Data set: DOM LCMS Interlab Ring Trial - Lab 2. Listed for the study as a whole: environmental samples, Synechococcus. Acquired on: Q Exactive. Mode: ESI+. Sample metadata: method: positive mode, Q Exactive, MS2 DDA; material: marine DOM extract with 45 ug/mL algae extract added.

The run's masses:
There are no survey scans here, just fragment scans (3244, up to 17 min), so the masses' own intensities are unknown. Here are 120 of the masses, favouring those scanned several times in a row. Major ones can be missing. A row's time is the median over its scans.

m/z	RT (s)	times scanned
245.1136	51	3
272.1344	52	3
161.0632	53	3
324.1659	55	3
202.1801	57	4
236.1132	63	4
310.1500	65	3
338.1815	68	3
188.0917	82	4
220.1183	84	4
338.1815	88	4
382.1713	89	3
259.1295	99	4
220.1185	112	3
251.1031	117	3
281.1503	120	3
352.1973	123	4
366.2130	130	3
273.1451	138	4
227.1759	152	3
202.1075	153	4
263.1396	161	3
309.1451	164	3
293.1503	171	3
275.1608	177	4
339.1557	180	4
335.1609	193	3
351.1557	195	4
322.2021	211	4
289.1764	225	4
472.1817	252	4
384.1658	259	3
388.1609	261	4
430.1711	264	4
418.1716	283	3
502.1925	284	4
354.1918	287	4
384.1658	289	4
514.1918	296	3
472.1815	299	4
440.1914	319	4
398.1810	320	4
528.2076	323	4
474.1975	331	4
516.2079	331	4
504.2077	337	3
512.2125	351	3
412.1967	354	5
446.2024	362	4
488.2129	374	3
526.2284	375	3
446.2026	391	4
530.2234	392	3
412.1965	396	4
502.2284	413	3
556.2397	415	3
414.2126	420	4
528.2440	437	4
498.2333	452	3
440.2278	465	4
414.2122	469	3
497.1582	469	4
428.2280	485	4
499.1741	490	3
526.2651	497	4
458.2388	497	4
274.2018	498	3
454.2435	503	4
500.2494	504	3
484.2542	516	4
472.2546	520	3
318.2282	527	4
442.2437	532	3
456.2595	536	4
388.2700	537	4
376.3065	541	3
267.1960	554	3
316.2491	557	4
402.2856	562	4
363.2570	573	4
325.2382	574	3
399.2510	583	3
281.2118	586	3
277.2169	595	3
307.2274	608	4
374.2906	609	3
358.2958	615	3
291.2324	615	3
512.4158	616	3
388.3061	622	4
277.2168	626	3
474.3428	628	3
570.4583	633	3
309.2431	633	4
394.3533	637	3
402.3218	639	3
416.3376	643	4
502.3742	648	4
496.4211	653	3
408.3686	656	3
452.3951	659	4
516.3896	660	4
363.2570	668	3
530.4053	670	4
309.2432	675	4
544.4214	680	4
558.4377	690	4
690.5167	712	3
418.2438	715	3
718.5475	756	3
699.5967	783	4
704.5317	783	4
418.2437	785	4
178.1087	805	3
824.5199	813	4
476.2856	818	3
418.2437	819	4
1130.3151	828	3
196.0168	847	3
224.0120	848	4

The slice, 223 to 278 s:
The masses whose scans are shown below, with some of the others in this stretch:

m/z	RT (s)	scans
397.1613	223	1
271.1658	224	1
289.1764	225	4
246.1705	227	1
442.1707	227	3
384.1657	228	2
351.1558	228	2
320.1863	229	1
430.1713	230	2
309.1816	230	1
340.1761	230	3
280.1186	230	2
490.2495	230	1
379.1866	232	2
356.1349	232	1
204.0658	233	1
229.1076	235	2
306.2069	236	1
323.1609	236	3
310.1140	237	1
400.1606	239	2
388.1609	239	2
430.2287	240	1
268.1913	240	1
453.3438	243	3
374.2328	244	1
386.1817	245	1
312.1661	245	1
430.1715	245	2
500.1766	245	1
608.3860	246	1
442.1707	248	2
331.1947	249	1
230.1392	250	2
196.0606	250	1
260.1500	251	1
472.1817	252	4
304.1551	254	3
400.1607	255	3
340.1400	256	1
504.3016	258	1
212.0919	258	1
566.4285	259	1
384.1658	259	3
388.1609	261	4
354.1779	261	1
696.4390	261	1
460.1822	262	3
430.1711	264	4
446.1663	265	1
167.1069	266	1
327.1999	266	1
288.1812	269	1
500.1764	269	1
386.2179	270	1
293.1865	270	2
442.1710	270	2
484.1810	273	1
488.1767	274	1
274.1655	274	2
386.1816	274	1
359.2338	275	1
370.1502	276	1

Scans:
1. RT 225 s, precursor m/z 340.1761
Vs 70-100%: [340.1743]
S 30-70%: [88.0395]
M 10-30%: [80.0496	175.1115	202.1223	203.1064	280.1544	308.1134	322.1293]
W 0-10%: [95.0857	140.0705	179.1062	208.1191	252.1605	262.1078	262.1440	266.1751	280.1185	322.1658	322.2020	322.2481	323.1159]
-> Ion formula C17H26NO6+; adduct and structure open.
Fragment ions:
340.1743: C17H26NO6+ precursor
322.1658: C17H24NO5+ (H2O lost)
280.1544: C15H22NO4+ (C2H4O2 lost)
280.1185: C14H18NO5+ (C3H8O lost)
266.1751: C15H24NO3+ (C2H2O3 lost)
262.1440: C15H20NO3+ (C2H6O3 lost)
262.1078: C14H16NO4+
252.1605: C14H22NO3+ (C3H4O3 lost)
203.1064: C13H15O2+
202.1223: C13H16NO+
179.1062: C11H15O2+
175.1115: C12H15O+
140.0705: C7H10NO2+
95.0857: C7H11+
88.0395: C3H6NO2+
80.0496: C5H6N+

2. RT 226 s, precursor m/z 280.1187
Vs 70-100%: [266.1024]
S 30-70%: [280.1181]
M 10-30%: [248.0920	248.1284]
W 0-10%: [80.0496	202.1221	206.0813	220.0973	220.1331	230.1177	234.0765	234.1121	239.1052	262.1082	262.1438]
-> Ion formula C14H18NO5+; adduct and structure open.
Fragment ions:
280.1181: C14H18NO5+ precursor
266.1024: C13H16NO5+ (CH2 lost)
248.0920: C13H14NO4+ (CH4O lost)
220.0973: C12H14NO3+ (C2H4O2 lost)

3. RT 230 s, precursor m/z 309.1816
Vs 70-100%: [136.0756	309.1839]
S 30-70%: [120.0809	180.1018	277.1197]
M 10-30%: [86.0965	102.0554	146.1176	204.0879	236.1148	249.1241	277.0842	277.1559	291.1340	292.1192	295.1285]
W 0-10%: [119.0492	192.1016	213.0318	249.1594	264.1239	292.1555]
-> Losses from the precursor: CH4O to 277.1559. Small ions: 146.1176 C7H16NO2+, 136.0756 C8H10NO+, 120.0809 C8H10N+, 102.0554 C4H8NO2+, 86.0965 C5H12N+. Possible markers: 136.0756 (tyrosine immonium), 120.0809 (phenylalanine immonium), 86.0965 (leucine or isoleucine immonium). Formula: undetermined. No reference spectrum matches.

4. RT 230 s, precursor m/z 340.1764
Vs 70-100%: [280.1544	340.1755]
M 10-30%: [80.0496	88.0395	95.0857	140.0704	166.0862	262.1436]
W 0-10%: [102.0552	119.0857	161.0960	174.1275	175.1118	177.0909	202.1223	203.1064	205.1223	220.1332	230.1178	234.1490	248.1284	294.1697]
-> C17H26NO6+; most likely C17H25NO6 as [M+H]+. No structure assigned. Likely class: Carboxylic acids and derivatives.
Fragment ions:
340.1755: C17H26NO6+ precursor
294.1697: C16H24NO4+ (CH2O2 lost)
280.1544: C15H22NO4+ (C2H4O2 lost)
262.1436: C15H20NO3+ (C2H6O3 lost)
248.1284: C14H18NO3+ (C3H8O3 lost)
234.1490: C14H20NO2+
230.1178: C14H16NO2+
220.1332: C13H18NO2+
205.1223: C13H17O2+
203.1064: C13H15O2+
202.1223: C13H16NO+
177.0909: C11H13O2+
175.1118: C12H15O+
174.1275: C12H16N+
166.0862: C9H12NO2+
161.0960: C11H13O+
140.0704: C7H10NO2+
119.0857: C9H11+
102.0552: C4H8NO2+
95.0857: C7H11+
88.0395: C3H6NO2+
80.0496: C5H6N+

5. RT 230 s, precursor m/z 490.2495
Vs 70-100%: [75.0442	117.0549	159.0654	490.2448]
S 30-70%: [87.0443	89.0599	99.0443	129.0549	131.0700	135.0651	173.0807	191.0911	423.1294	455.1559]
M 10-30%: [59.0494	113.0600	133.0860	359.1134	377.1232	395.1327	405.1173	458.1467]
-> Small ions: 159.0654 C7H11O4+, 133.0860 C6H13O3+, 129.0549 C6H9O3+, 117.0549 C5H9O3+, 113.0600 C6H9O2+, 99.0443 C5H7O2+, 89.0599 C4H9O2+, 87.0443 C4H7O2+, 75.0442 C3H7O2+, 59.0494 C3H7O+. Possible markers: 133.0860 (polyethylene glycol unit), 89.0599 (polyethylene glycol unit). Ranked ion formulas (unconfirmed): C19H40NO13+, score 0.19. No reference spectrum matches.

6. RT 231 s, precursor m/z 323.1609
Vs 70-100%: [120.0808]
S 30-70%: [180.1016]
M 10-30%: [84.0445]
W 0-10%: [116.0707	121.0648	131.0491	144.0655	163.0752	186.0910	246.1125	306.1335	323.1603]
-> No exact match. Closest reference: 3-amino-4-((1-methoxy-1-oxo-3-phenylpropan-2-yl)amino)-2-oxobutanoic acid pentanoyl chloride, CCCCC(=O)NC(CNC(Cc1ccccc1)C(=O)OC)C(=O)C(=O)O ([M+H]+ 379.1864), shifted by -56.0262 (-C3H4O). That gives C16H22N2O5 ([M+H]+). The link is tentative.
Fragment ions:
323.1603: C16H23N2O5+ precursor
180.1016: C10H14NO2+
163.0752: C10H11O2+
144.0655: C6H10NO3+
131.0491: C9H7O+
121.0648: C8H9O+
120.0808: C8H10N+
116.0707: C5H10NO2+

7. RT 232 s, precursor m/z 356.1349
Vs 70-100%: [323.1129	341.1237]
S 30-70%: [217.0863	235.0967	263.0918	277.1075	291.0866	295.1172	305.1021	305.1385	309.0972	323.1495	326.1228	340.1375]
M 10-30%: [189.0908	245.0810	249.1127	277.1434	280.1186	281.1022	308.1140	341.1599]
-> Best ion formula, uncertain: C16H22NO8+.
Fragment ions:
326.1228: C15H20NO7+ (CH2O lost)
309.0972: C15H17O7+ (CH5NO lost)
308.1140: C15H18NO6+ (CH4O2 lost)
295.1172: C15H19O6+ (CH3NO2 lost)
291.0866: C15H15O6+
281.1022: C14H17O6+ (C2H5NO2 lost)
280.1186: C14H18NO5+ (C2H4O3 lost)
277.1075: C15H17O5+ (CH5NO3 lost)
263.0918: C14H15O5+ (C2H7NO3 lost)
249.1127: C14H17O4+
245.0810: C14H13O4+
235.0967: C13H15O4+
217.0863: C13H13O3+
189.0908: C12H13O2+

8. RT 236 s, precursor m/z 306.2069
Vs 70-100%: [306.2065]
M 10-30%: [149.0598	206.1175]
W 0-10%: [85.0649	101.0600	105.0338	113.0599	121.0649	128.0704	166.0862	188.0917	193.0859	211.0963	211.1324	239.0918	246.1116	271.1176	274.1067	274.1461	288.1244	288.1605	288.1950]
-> Ranked ion formulas (unconfirmed): C18H28NO3+, score 0.86. Under C18H28NO3+: fragments: 288.1950 C18H26NO2+, 211.1324 C12H19O3+, 206.1175 C12H16NO2+, 193.0859 C11H13O3+, 166.0862 C9H12NO2+, 149.0598 C9H9O2+, 128.0704 C6H10NO2+, 121.0649 C8H9O+, 113.0599 C6H9O2+, 105.0338 C7H5O+, 101.0600 C5H9O2+, 85.0649 C5H9O+. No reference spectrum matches.

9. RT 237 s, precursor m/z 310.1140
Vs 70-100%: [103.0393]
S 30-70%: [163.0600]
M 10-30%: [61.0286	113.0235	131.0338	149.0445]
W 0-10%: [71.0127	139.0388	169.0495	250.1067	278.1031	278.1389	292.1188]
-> C11H20NO9+; most likely C11H16O9 as [M+NH4]+. No structure assigned.
Fragment ions:
163.0600: C6H11O5+
149.0445: C5H9O5+
131.0338: C5H7O4+
113.0235: C5H5O3+
103.0393: C4H7O3+
71.0127: C3H3O2+
61.0286: C2H5O2+

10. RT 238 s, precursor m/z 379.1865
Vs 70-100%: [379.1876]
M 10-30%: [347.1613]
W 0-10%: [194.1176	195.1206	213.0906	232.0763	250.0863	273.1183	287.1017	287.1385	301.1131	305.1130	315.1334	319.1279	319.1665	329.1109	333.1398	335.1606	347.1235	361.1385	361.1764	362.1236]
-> Losses from the precursor: H2O to 361.1764. Formula: undetermined. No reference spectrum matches.

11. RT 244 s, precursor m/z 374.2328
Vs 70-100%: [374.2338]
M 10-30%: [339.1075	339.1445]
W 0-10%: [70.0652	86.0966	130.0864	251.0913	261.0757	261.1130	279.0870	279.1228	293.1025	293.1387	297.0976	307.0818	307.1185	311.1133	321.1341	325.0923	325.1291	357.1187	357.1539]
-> Small ions: 130.0864 C6H12NO2+, 86.0966 C5H12N+, 70.0652 C4H8N+. Possible markers: 86.0966 (leucine or isoleucine immonium), 70.0652 (proline immonium). Formula: undetermined. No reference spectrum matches.

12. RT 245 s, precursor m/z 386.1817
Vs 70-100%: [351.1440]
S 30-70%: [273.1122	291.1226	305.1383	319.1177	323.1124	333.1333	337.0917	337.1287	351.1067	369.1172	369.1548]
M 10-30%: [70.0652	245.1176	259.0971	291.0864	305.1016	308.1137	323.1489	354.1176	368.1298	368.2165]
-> Losses from the precursor: NH3 to 369.1548, H2O + NH3 to 351.1440. Ranked ion formulas (unconfirmed): C18H28NO8+, score 0.82. Under C18H28NO8+: assigned ions: 369.1548 C18H25O8+, 351.1440 C18H23O7+, 337.1287 C17H21O7+, 333.1333 C18H21O6+, 323.1489 C17H23O6+, 323.1124 C16H19O7+, 319.1177 C17H19O6+, 308.1137 C15H18NO6+, 305.1383 C17H21O5+, 305.1016 C16H17O6+, 291.1226 C16H19O5+, 291.0864 C15H15O6+, 273.1122 C16H17O4+, 259.0971 C15H15O4+, 245.1176 C15H17O3+. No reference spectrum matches.

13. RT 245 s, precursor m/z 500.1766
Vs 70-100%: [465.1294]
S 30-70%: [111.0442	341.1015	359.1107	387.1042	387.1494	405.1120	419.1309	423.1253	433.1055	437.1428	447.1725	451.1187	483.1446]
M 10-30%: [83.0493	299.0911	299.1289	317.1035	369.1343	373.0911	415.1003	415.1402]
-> Small ions: 111.0442 C6H7O2+, 83.0493 C5H7O+. Formula: undetermined. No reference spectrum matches.

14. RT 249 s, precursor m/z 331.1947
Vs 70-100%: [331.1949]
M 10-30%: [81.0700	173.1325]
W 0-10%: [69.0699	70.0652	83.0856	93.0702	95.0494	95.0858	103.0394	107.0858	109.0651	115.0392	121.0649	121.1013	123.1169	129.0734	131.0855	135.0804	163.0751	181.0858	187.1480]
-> Small ions: 173.1325 C13H17+, 131.0855 C10H11+, 123.1169 C9H15+, 121.1013 C9H13+, 121.0649 C8H9O+, 115.0392 C5H7O3+, 109.0651 C7H9O+, 107.0858 C8H11+, 103.0394 C4H7O3+, 95.0858 C7H11+, 95.0494 C6H7O+, 93.0702 C7H9+, 83.0856 C6H11+, 81.0700 C6H9+, 70.0652 C4H8N+, 69.0699 C5H9+. Possible markers: 70.0652 (proline immonium). Formula: undetermined. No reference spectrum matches.

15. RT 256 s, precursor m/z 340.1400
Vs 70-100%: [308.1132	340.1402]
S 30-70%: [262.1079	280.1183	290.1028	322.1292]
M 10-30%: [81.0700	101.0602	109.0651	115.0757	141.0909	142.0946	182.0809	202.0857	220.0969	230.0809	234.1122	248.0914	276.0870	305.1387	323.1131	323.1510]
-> C16H22NO7+; most likely C16H21NO7 as [M+H]+. No structure assigned.
Fragment ions:
340.1402: C16H22NO7+ precursor
323.1131: C16H19O7+ (NH3 lost)
322.1292: C16H20NO6+ (H2O lost)
308.1132: C15H18NO6+ (CH4O lost)
290.1028: C15H16NO5+
280.1183: C14H18NO5+ (C2H4O2 lost)
276.0870: C14H14NO5+
262.1079: C14H16NO4+ (C2H6O3 lost)
248.0914: C13H14NO4+ (C3H8O3 lost)
234.1122: C13H16NO3+
230.0809: C13H12NO3+
220.0969: C12H14NO3+
202.0857: C12H12NO2+
182.0809: C9H12NO3+
141.0909: C8H13O2+
115.0757: C6H11O2+
109.0651: C7H9O+
101.0602: C5H9O2+
81.0700: C6H9+

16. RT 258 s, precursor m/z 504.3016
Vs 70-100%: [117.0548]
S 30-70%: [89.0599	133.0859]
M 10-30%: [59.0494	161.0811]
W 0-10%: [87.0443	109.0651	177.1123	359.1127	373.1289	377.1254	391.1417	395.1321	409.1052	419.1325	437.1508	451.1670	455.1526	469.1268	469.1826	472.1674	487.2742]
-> Likely COC(=O)COCCOCCOCCOCCOCCOCCOCCOCCOCCO (C21H42O12, [M+NH4]+). Likely class: Carboxylic acids and derivatives.
Structure candidates for C21H42O12 [M+NH4]+, most likely first:
COC(=O)COCCOCCOCCOCCOCCOCCOCCOCCOCCO: 0.75
none of these: 0.25
Fragment ions:
487.2742: C21H43O12+ (NH3 lost)
177.1123: C8H17O4+ (*CCOCCOCCOCCO)
161.0811: C7H13O4+
133.0859: C6H13O3+ (*CCOCCOCCO)
117.0548: C5H9O3+
89.0599: C4H9O2+ (*CCOCCO)
87.0443: C4H7O2+
59.0494: C3H7O+

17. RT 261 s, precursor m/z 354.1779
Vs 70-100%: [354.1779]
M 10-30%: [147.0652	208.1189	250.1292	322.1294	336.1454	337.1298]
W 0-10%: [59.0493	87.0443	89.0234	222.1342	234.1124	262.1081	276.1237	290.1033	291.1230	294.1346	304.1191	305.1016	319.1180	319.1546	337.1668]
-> Losses from the precursor: C5H8O4 to 222.1342, C6H10O4 to 208.1189. Small ions: 89.0234 C3H5O3+, 87.0443 C4H7O2+, 59.0493 C3H7O+. Formula: undetermined. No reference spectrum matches.

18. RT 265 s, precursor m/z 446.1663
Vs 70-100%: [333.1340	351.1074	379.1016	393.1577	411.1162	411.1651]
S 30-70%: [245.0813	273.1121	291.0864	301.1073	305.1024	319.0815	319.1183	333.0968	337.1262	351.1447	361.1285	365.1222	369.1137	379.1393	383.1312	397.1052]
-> Best ion formula, uncertain: C19H28NO11+.
Fragment ions:
379.1016: C18H19O9+
365.1222: C18H21O8+
351.1447: C18H23O7+ (CH5NO4 lost)
351.1074: C17H19O8+
333.1340: C18H21O6+
333.0968: C17H17O7+
319.1183: C17H19O6+
319.0815: C16H15O7+
305.1024: C16H17O6+
301.1073: C17H17O5+
273.1121: C16H17O4+
245.0813: C14H13O4+

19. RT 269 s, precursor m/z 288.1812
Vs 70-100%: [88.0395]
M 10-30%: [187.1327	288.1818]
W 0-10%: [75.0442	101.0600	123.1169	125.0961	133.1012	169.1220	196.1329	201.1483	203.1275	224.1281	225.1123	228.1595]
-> C14H26NO5+; most likely C14H25NO5 as [M+H]+. No structure assigned. Likely class: Carboxylic acids and derivatives.
Fragment ions:
288.1818: C14H26NO5+ precursor
228.1595: C12H22NO3+ (C2H4O2 lost)
201.1483: C11H21O3+ (C3H5NO2 lost)
196.1329: C11H18NO2+ (C3H8O3 lost)
187.1327: C10H19O3+
133.1012: C10H13+
123.1169: C9H15+
101.0600: C5H9O2+
88.0395: C3H6NO2+

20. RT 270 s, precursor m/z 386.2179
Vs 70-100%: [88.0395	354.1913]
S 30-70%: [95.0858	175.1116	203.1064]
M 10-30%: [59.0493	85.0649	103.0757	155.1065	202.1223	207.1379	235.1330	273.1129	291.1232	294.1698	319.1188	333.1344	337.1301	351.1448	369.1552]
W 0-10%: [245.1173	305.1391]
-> C19H32NO7+; most likely C19H31NO7 as [M+H]+. No structure assigned.
Fragment ions:
354.1913: C18H28NO6+ (CH4O lost)
305.1391: C17H21O5+
294.1698: C16H24NO4+ (C3H8O3 lost)
291.1232: C16H19O5+
273.1129: C16H17O4+
235.1330: C14H19O3+
207.1379: C13H19O2+
203.1064: C13H15O2+
202.1223: C13H16NO+
175.1116: C12H15O+
155.1065: C9H15O2+
103.0757: C5H11O2+
95.0858: C7H11+
88.0395: C3H6NO2+
85.0649: C5H9O+
59.0493: C3H7O+

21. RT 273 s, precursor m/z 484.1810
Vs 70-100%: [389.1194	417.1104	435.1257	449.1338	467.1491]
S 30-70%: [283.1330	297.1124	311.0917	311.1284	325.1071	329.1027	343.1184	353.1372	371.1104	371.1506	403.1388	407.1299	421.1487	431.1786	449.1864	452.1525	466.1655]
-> Best ion formula, uncertain: C22H30NO11+.

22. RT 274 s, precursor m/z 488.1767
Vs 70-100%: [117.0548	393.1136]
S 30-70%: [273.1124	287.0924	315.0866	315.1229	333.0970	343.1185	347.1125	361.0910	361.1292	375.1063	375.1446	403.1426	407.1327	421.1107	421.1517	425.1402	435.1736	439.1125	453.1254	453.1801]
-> Best ion formula, uncertain: C21H30NO12+.
Fragment ions:
435.1736: C18H29NO11+•
407.1327: C20H23O9+
375.1446: C20H23O7+
375.1063: C19H19O8+
361.1292: C19H21O7+
361.0910: C18H17O8+
347.1125: C18H19O7+
343.1185: C19H19O6+
315.1229: C18H19O5+
273.1124: C16H17O4+
117.0548: C5H9O3+

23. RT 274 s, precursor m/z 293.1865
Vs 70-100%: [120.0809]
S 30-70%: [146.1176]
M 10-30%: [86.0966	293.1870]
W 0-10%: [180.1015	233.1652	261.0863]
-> Tentatively COC(=O)C(CC(C)C)NC(=O)C(N)Cc1ccccc1 or a related isomer (C16H24N2O3, [M+H]+). Likely class: Carboxylic acids and derivatives.
Structure candidates for C16H24N2O3 [M+H]+, most likely first:
COC(=O)C(CC(C)C)NC(=O)C(N)Cc1ccccc1: 0.36
none of these: 0.64
Fragment ions:
293.1870: C16H25N2O3+ precursor
180.1015: C10H14NO2+
146.1176: C7H16NO2+
120.0809: C8H10N+
86.0966: C5H12N+

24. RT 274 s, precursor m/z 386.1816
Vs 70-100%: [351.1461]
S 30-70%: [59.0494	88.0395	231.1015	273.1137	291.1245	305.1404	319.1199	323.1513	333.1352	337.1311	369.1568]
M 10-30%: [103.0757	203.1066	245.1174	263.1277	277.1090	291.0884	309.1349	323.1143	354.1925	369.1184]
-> Small ions: 103.0757 C5H11O2+, 88.0395 C3H6NO2+, 59.0494 C3H7O+. Formula: undetermined. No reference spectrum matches.

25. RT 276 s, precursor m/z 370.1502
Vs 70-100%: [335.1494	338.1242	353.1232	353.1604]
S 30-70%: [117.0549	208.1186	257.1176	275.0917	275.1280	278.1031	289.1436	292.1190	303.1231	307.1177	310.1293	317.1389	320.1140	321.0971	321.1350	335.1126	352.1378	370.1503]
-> Ion formula C17H24NO8+; adduct and structure open.
Fragment ions:
370.1503: C17H24NO8+ precursor
353.1232: C17H21O8+ (NH3 lost)
352.1378: C17H22NO7+ (H2O lost)
338.1242: C16H20NO7+ (CH4O lost)
335.1126: C17H19O7+ (H2O + NH3 lost)
321.0971: C16H17O7+
320.1140: C16H18NO6+
310.1293: C15H20NO6+ (C2H4O2 lost)
307.1177: C16H19O6+ (CH5NO2 lost)
292.1190: C15H18NO5+ (C2H6O3 lost)
278.1031: C14H16NO5+ (C3H8O3 lost)
275.1280: C16H19O4+ (CH5NO4 lost)
275.0917: C15H15O5+
257.1176: C16H17O3+
208.1186: C8H18NO5+
117.0549: C5H9O3+

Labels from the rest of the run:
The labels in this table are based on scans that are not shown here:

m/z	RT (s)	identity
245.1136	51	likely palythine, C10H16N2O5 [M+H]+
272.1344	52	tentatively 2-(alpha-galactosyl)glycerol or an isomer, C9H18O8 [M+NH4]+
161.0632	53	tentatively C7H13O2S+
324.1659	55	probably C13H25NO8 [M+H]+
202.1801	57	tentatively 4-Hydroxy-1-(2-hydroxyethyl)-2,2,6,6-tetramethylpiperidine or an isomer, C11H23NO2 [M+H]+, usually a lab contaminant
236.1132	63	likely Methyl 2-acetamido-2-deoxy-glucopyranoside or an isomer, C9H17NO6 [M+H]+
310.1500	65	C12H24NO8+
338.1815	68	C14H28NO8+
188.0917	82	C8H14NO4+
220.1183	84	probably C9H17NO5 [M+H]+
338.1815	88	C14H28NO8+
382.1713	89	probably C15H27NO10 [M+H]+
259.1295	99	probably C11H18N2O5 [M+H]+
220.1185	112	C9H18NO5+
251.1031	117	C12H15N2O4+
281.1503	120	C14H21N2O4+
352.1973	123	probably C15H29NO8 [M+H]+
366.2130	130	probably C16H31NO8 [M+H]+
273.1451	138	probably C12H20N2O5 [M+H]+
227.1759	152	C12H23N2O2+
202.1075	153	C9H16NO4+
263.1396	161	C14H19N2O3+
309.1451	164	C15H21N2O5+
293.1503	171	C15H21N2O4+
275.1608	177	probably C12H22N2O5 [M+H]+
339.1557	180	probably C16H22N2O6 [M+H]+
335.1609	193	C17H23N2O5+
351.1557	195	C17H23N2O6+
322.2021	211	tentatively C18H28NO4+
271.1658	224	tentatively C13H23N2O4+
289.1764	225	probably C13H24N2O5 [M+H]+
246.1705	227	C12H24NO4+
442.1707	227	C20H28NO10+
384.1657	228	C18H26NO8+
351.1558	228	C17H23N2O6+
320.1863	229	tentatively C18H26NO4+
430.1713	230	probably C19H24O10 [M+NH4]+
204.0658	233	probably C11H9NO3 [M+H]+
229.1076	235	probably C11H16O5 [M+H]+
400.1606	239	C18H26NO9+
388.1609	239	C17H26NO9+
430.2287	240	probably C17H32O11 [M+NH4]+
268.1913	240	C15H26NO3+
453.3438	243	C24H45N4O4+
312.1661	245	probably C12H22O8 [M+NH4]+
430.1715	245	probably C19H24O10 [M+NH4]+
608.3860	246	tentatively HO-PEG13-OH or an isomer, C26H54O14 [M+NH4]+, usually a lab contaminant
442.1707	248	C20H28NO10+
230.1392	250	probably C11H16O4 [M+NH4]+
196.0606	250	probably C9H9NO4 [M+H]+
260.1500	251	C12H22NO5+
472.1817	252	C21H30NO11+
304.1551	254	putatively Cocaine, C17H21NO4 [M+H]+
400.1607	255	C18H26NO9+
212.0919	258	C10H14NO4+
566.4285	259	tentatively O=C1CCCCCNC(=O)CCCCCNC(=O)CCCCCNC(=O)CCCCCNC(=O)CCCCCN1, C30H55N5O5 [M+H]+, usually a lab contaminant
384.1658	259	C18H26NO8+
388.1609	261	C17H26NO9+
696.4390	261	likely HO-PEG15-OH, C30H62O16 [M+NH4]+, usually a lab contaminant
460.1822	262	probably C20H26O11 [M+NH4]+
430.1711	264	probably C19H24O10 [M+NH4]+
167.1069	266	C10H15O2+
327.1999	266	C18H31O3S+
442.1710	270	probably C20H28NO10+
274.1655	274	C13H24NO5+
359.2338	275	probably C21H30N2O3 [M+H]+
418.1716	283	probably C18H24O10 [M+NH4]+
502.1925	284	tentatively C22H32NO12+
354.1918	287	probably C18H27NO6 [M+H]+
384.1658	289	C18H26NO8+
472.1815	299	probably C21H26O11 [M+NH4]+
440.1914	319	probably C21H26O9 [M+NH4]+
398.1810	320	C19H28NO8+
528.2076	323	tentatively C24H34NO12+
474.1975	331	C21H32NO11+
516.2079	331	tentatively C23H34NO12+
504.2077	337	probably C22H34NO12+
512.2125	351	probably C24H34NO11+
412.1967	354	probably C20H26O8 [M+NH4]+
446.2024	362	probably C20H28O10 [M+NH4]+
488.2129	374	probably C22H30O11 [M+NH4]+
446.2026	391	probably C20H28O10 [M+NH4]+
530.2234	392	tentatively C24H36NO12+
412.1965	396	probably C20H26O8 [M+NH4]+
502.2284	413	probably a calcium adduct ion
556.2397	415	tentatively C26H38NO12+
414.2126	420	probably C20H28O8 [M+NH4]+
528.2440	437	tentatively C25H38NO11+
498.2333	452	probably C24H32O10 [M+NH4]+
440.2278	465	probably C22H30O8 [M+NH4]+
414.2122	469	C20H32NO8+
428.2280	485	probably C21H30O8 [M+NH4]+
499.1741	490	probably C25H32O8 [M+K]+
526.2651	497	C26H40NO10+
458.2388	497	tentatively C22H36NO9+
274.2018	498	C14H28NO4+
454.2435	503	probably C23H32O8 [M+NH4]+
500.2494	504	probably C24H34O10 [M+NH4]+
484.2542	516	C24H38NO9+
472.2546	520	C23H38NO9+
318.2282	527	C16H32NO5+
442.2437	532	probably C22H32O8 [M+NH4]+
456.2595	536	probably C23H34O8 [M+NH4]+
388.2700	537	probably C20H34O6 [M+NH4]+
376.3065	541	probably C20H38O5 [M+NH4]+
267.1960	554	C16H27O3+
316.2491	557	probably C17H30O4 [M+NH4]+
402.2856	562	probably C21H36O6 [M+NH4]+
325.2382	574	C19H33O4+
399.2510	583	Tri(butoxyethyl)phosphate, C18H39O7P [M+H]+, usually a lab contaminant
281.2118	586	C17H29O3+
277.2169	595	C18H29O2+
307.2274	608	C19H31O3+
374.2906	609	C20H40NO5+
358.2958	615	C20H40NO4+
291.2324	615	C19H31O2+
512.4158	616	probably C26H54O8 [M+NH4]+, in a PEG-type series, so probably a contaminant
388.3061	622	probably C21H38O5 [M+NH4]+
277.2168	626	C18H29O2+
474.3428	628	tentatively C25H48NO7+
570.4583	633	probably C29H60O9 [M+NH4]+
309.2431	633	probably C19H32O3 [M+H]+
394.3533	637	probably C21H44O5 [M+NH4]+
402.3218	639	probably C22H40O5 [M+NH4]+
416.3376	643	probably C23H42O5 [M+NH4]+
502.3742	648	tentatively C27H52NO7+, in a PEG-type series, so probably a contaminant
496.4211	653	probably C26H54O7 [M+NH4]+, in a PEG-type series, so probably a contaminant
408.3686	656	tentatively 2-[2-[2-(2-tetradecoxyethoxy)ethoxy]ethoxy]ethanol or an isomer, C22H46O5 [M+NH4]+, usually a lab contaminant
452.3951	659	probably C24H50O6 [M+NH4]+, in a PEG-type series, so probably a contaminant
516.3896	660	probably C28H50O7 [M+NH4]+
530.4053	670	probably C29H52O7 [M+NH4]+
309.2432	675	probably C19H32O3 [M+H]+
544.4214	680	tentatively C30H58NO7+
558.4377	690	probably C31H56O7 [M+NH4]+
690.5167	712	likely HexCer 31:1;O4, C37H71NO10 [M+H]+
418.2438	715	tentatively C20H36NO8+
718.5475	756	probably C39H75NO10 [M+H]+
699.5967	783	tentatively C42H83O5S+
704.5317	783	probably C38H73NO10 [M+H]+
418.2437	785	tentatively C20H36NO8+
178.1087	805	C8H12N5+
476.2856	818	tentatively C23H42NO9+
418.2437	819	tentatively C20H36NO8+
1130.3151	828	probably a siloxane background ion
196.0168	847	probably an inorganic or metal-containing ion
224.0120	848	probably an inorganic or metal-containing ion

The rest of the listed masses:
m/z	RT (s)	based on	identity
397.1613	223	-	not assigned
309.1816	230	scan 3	not assigned
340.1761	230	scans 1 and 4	probably C17H25NO6 [M+H]+
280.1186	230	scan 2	C14H18NO5+
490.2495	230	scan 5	not assigned
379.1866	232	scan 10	not assigned
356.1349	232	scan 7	tentatively C16H22NO8+
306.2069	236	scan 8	not assigned
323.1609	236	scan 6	probably C16H22N2O5 [M+H]+
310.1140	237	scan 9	probably C11H16O9 [M+NH4]+
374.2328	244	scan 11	not assigned
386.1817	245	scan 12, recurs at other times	not assigned (perhaps background, or a peak's tail)
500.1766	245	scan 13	not assigned
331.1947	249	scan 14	not assigned
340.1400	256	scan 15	probably C16H21NO7 [M+H]+
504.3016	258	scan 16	likely COC(=O)COCCOCCOCCOCCOCCOCCOCCOCCOCCO, C21H42O12 [M+NH4]+, usually a lab contaminant
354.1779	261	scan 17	not assigned
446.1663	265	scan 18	tentatively C19H28NO11+
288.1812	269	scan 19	probably C14H25NO5 [M+H]+
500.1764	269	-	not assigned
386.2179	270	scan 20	probably C19H31NO7 [M+H]+
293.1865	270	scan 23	tentatively COC(=O)C(CC(C)C)NC(=O)C(N)Cc1ccccc1 or an isomer, C16H24N2O3 [M+H]+
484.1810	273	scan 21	tentatively C22H30NO11+
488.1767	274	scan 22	tentatively C21H30NO12+
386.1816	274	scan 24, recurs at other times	not assigned (perhaps background, or a peak's tail)
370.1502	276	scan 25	C17H24NO8+
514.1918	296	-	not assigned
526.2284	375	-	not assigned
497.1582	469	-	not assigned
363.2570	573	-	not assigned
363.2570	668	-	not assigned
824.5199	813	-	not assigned